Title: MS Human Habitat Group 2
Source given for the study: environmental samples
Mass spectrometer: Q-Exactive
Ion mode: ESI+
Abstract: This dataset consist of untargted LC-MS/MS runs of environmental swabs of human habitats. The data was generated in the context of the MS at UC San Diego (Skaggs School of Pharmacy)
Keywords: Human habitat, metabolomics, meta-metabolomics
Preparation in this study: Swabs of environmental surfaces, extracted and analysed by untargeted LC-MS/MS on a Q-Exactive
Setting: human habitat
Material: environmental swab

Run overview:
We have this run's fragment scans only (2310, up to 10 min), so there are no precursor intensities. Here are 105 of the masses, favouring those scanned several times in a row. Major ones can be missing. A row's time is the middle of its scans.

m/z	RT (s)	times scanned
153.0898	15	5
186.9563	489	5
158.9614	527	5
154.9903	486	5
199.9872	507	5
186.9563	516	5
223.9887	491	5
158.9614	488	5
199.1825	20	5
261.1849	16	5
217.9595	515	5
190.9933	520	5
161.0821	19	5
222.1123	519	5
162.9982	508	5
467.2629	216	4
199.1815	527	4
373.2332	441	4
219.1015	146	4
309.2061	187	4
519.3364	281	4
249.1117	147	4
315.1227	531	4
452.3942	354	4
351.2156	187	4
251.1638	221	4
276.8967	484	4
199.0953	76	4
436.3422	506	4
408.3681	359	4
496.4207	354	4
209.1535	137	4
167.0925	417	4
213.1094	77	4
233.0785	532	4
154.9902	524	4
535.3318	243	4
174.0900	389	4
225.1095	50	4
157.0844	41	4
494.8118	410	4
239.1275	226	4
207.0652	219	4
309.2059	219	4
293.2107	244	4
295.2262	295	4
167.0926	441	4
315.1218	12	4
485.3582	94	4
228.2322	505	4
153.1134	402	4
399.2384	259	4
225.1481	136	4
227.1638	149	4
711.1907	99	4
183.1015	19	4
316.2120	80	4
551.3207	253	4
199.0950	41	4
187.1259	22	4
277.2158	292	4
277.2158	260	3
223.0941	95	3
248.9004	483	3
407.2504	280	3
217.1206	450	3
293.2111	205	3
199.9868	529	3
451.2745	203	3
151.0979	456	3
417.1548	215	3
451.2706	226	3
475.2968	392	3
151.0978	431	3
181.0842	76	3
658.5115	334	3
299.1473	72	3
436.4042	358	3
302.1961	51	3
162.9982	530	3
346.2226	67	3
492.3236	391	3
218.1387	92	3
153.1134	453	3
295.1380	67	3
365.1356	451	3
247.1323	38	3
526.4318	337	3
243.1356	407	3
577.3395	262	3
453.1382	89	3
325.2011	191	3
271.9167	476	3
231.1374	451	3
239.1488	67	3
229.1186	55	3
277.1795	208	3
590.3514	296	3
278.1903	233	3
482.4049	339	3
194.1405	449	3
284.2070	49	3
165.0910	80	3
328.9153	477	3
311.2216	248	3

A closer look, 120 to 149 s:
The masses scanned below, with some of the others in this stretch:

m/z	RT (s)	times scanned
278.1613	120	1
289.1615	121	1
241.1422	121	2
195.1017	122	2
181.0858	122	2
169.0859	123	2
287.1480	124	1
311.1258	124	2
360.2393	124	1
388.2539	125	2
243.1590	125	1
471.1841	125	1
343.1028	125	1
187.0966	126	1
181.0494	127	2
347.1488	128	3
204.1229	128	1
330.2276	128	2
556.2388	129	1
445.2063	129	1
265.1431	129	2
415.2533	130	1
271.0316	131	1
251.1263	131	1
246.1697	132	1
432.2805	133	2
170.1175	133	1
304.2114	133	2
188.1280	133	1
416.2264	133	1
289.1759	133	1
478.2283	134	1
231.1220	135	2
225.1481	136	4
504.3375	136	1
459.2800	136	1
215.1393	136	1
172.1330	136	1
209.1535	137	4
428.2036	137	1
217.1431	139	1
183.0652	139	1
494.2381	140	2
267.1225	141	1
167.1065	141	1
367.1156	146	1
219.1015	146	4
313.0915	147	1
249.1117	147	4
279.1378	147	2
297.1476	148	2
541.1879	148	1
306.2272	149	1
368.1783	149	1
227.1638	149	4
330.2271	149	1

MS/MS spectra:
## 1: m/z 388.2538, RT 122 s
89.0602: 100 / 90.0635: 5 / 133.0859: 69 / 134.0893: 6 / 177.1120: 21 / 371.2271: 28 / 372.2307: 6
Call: [M+NH4]+ of C16H34O9: Octaethylene glycol, OCCOCCOCCOCCOCCOCCOCCOCCO. Likely class: Organooxygen compounds.
Candidates for C16H34O9 [M+NH4]+, with the chance of each:
  Octaethylene glycol, OCCOCCOCCOCCOCCOCCOCCOCCO, p=0.90
  not listed, p=0.10

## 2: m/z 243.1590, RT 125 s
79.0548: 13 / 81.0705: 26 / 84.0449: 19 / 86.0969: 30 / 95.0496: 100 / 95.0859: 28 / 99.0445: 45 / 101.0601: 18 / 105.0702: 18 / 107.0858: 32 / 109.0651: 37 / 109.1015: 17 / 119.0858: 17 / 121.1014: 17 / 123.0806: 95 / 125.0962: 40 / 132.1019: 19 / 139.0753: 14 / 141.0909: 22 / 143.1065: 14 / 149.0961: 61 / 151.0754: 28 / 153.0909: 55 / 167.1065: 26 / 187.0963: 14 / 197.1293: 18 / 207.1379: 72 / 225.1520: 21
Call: Assigned product ions: 207.1379 C13H19O2+, 153.0909 C9H13O2+, 149.0961 C10H13O+, 95.0496 C6H7O+. The ion is best explained as C13H23O4+.

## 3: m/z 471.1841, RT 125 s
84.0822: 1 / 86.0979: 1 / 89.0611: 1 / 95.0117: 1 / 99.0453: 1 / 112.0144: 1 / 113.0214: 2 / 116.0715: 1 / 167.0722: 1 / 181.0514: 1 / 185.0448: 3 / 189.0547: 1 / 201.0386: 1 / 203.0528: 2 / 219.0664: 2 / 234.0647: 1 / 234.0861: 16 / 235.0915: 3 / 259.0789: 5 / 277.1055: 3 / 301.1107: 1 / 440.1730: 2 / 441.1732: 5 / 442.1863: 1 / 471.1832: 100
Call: Fragment formulas: 441.1732 C19H30NaO10+, 259.0789 C9H16NaO7+. Likely formula C20H32O11 ([M+Na]+, ion C20H32NaO11+). Likely class: Benzene and substituted derivatives.
Candidates for C20H32O11 [M+Na]+, with the chance of each:
  COc1cc(CCCO)cc(OC)c1OC(CO)COC1OC(CO)C(O)C(O)C1O (in silico), p=0.19
  COc1cc(OC(CO)COC2OC(CO)C(O)C(O)C2O)c(OC)cc1CCCO, p=0.13
  not listed, p=0.68

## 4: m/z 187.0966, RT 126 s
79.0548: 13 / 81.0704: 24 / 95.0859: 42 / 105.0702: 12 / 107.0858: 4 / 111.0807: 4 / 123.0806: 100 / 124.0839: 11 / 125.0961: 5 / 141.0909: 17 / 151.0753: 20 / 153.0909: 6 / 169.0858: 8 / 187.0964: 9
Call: Fragments: 95.0859 C7H11+, 81.0704 C6H9+. The ion is C9H15O4+.

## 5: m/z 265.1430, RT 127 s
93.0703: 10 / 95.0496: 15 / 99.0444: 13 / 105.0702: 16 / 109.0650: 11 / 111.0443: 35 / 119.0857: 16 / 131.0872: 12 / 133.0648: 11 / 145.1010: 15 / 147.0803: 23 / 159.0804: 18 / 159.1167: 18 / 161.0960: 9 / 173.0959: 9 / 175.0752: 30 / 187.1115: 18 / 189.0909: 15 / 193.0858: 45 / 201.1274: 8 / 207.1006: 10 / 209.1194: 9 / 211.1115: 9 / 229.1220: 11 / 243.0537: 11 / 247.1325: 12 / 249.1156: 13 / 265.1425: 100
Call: The ion is C15H21O4+.

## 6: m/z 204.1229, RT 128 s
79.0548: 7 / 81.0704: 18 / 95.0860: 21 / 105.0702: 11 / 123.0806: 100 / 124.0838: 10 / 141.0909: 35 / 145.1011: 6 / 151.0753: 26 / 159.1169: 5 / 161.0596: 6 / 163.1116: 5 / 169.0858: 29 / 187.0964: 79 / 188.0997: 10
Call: The ion is C9H18NO4+.

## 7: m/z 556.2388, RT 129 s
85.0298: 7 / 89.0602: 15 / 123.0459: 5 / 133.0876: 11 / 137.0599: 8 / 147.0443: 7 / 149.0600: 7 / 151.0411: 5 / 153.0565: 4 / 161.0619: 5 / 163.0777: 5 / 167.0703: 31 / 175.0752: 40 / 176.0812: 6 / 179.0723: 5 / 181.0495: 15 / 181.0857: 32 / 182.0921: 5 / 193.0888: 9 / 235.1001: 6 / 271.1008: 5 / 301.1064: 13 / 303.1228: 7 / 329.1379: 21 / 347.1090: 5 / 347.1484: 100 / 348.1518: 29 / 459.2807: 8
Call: Likely formula C26H34O12 ([M+NH4]+, ion C26H38NO12+). Likely class: 2-arylbenzofuran flavonoids.

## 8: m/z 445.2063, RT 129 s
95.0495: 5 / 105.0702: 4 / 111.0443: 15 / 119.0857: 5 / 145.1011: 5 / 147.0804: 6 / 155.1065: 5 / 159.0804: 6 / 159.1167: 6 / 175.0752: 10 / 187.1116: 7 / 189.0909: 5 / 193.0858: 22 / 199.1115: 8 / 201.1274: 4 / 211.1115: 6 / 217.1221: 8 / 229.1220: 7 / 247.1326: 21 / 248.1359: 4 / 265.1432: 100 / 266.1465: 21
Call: Neutral losses: C6H12O6 (a hexose) to 265.1432. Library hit: CC(C=CC1(O)C2(C)COC1(C)CC(OC1OC(CO)C(O)C(O)C1O)C2)=CC(=O)O; C21H32O10; [M+H]+. Regioisomers cannot be ruled out by MS2. Compound class: Prenol lipids.

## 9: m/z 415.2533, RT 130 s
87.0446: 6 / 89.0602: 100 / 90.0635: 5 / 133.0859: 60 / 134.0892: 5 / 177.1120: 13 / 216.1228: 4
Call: Formula C18H38O10, ion [M+H]+. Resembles Nonaethylene glycol (OCCOCCOCCOCCOCCOCCOCCOCCOCCO) but not peak for peak; possibly an isomer. Class: Organic oxygen compounds / Organooxygen compounds.

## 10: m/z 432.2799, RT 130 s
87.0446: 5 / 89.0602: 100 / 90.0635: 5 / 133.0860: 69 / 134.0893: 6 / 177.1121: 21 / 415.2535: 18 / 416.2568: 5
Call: Comes out with scan 9, and together they fit one molecule, C18H38O10, as [M+H]+ there and [M+NH4]+ here. Peaks explained: 415.2535 C18H39O10+, 177.1121 C8H17O4+, 133.0860 C6H13O3+, 89.0602 C4H9O2+. [M+NH4]+ of C18H38O10, probably Nonaethylene glycol, OCCOCCOCCOCCOCCOCCOCCOCCOCCO. Likely class: Organooxygen compounds.
Candidates for C18H38O10 [M+NH4]+, with the chance of each:
  Nonaethylene glycol, OCCOCCOCCOCCOCCOCCOCCOCCOCCO, p=0.88
  not listed, p=0.12

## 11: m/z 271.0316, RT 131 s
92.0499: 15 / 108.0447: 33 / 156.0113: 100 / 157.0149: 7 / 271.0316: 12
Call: Putatively sulfamethizole (C9H10N4O2S2, [M+H]+): Cc1nnc(NS(=O)(=O)c2ccc(N)cc2)s1 No standard was run, so an isomer is possible. Belongs to Benzene and substituted derivatives.

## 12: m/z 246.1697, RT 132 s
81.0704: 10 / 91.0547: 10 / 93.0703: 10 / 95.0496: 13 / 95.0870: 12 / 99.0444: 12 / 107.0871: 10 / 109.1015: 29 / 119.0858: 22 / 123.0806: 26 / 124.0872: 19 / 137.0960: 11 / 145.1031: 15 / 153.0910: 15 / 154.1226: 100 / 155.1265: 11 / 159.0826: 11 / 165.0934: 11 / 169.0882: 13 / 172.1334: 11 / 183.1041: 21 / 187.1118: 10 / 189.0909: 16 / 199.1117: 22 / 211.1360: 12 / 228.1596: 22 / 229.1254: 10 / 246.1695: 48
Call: The ion is C12H24NO4+.

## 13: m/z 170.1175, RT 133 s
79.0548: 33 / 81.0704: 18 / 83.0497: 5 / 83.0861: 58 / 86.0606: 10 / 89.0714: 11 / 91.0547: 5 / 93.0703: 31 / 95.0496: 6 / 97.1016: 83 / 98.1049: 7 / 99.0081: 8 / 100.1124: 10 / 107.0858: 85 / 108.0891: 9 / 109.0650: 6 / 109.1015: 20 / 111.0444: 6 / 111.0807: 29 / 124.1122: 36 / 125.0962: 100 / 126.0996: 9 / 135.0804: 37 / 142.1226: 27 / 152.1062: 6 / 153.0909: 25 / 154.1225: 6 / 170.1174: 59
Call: The ion is C9H16NO2+.

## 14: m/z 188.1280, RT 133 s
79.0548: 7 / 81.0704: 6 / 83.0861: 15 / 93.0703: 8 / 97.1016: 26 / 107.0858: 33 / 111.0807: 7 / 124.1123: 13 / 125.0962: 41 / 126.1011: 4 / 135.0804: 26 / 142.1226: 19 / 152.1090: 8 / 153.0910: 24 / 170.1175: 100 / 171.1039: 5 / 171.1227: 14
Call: Fragments: 170.1175 C9H16NO2+, 125.0962 C8H13O+. [M+H]+ of C9H17NO3; best candidate, uncertain: 9-amino-9-oxononanoic acid, NC(=O)CCCCCCCC(=O)O. Likely class: Fatty Acyls.
Candidates for C9H17NO3 [M+H]+, with the chance of each:
  9-amino-9-oxononanoic acid, NC(=O)CCCCCCCC(=O)O, p=0.52
  8-amino-7-oxononanoic acid, CC(N)C(=O)CCCCCC(=O)O, p=0.07
  8-amino-2-methyl-8-oxooctanoic acid, CC(CCCCCC(N)=O)C(=O)O, p=0.05
  not listed, p=0.36

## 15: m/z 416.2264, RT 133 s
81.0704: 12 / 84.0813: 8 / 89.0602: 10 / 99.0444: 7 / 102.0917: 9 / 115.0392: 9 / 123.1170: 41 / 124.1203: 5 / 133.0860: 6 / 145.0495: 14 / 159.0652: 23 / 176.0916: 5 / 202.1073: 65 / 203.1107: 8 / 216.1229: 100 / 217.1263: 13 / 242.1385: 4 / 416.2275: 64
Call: Fragment formulas: 216.1229 C10H18NO4+, 202.1073 C9H16NO4+, 159.0652 C7H11O4+, 123.1170 C9H15+. Likely formula C20H33NO8 ([M+H]+, ion C20H34NO8+).

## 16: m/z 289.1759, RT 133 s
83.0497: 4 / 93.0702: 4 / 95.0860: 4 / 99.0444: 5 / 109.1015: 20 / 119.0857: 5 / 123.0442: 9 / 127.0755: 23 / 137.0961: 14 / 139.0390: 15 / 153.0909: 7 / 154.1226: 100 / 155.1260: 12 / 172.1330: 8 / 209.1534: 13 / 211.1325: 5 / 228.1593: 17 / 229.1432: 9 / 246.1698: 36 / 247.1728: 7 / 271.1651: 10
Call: Peaks explained: 246.1698 C12H24NO4+, 154.1226 C9H16NO+, 127.0755 C7H11O2+, 109.1015 C8H13+. Likely formula C13H24N2O5 ([M+H]+, ion C13H25N2O5+).

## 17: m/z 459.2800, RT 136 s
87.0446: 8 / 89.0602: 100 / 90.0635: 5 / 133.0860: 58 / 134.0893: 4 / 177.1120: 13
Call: Level 3: C20H42O11 | [M+H]+ | decaethylene glycol or isomer | OCCOCCOCCOCCOCCOCCOCCOCCOCCOCCO. Class: Organooxygen compounds.

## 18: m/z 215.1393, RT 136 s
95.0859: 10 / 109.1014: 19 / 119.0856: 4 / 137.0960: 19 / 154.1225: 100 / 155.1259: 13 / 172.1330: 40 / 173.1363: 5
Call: Likely formula C10H18N2O3 ([M+H]+, ion C10H19N2O3+).
Candidates for C10H18N2O3 [M+H]+, with the chance of each:
  Dethiobiotin, CC1NC(=O)NC1CCCCCC(=O)O, p=0.39
  2-[1-[(carbamoylamino)methyl]cyclohexyl]acetic acid, NC(=O)NCC1(CC(=O)O)CCCCC1, p=0.04
  not listed, p=0.57

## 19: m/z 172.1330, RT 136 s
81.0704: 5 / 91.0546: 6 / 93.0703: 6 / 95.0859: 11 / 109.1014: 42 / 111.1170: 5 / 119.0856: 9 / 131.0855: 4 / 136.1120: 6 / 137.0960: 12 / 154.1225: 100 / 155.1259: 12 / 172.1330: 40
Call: The ion is C9H18NO2+.

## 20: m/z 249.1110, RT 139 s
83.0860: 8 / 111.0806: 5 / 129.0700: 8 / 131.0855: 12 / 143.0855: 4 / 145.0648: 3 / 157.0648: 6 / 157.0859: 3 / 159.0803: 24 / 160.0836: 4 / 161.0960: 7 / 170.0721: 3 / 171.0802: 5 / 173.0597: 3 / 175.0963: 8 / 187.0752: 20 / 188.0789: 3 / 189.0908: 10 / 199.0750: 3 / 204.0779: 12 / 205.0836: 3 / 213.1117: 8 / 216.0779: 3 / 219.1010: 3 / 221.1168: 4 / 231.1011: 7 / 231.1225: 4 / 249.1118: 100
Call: Fragments: 189.0908 C12H13O2+, 187.0752 C12H11O2+, 159.0803 C11H11O+, 131.0855 C10H11+, 129.0700 C10H9+, 83.0860 C6H11+. The ion is C14H17O4+.

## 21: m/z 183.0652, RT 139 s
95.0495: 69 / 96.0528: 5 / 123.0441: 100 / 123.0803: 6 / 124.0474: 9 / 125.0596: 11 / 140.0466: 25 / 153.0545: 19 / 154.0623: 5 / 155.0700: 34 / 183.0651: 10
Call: Assigned product ions: 155.0700 C8H11O3+, 123.0441 C7H7O2+, 95.0495 C6H7O+. Likely formula C9H10O4 ([M+H]+, ion C9H11O4+).
Candidates for C9H10O4 [M+H]+, with the chance of each:
  Syringaldehyde, COc1cc(C=O)cc(OC)c1O, p=0.29
  5-hydroxy-2,4-dimethoxybenzaldehyde, COc1cc(OC)c(C=O)cc1O, p=0.03
  4-hydroxy-2,5-dimethoxybenzaldehyde, COc1cc(C=O)c(OC)cc1O, p=0.03
  not listed, p=0.65

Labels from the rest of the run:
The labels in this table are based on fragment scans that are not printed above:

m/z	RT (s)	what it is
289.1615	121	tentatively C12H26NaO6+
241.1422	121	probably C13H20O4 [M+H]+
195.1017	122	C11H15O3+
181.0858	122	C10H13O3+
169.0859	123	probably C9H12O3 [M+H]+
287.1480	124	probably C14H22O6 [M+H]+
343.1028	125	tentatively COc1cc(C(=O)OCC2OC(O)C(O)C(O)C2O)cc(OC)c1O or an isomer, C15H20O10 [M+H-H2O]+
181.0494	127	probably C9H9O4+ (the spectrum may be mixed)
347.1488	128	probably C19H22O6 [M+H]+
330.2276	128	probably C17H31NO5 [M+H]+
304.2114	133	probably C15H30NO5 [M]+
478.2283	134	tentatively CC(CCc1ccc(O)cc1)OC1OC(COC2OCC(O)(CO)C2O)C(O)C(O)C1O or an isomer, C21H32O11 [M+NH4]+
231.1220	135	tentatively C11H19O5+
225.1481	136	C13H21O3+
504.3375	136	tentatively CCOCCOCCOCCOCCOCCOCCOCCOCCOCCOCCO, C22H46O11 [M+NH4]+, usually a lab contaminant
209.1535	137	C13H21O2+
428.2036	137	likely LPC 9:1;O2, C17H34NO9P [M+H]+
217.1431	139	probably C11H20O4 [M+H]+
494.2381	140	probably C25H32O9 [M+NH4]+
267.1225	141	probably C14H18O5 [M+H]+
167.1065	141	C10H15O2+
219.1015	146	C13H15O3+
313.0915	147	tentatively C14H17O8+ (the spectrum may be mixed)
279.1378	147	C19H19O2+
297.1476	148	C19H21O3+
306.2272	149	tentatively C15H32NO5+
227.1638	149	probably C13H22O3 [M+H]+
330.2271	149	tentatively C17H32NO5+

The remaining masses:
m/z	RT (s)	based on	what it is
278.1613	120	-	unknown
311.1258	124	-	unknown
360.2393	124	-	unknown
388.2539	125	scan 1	Octaethylene glycol, C16H34O9 [M+NH4]+, usually a lab contaminant
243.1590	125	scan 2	C13H23O4+
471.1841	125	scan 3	probably C20H32O11 [M+Na]+
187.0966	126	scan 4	C9H15O4+
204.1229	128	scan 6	C9H18NO4+
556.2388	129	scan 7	probably C26H34O12 [M+NH4]+
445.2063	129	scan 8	putatively CC(C=CC1(O)C2(C)COC1(C)CC(OC1OC(CO)C(O)C(O)C1O)C2)=CC(=O)O or an isomer, C21H32O10 [M+H]+
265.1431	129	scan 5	C15H21O4+
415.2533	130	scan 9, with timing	probably [M+H]+ of the molecule that gives 432.2805 (likely Nonaethylene glycol), usually a lab contaminant
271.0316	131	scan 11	putatively sulfamethizole, C9H10N4O2S2 [M+H]+, often an added standard
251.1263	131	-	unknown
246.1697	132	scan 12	C12H24NO4+
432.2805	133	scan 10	likely Nonaethylene glycol, C18H38O10 [M+NH4]+, usually a lab contaminant
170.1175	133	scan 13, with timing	probably [M+H-H2O]+ of the molecule that gives 188.1280 (tentatively 9-amino-9-oxononanoic acid)
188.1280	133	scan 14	tentatively 9-amino-9-oxononanoic acid, C9H17NO3 [M+H]+
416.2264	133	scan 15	probably C20H33NO8 [M+H]+
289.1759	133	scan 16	probably C13H24N2O5 [M+H]+
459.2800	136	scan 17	tentatively decaethylene glycol or an isomer, C20H42O11 [M+H]+, usually a lab contaminant
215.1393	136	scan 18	probably C10H18N2O3 [M+H]+
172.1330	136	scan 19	C9H18NO2+
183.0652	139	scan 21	probably C9H10O4 [M+H]+
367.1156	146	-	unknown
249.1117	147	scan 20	C14H17O4+
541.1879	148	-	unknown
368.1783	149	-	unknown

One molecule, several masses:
- At 133 s, 2 masses probably come from one molecule, likely Nonaethylene glycol (C18H38O10), usually a lab contaminant: 432.2805 [M+NH4]+ and 415.2533 [M+H]+.
- At 133 s, 2 masses probably come from one molecule, tentatively 9-amino-9-oxononanoic acid (C9H17NO3): 188.1280 [M+H]+ and 170.1175 [M+H-H2O]+.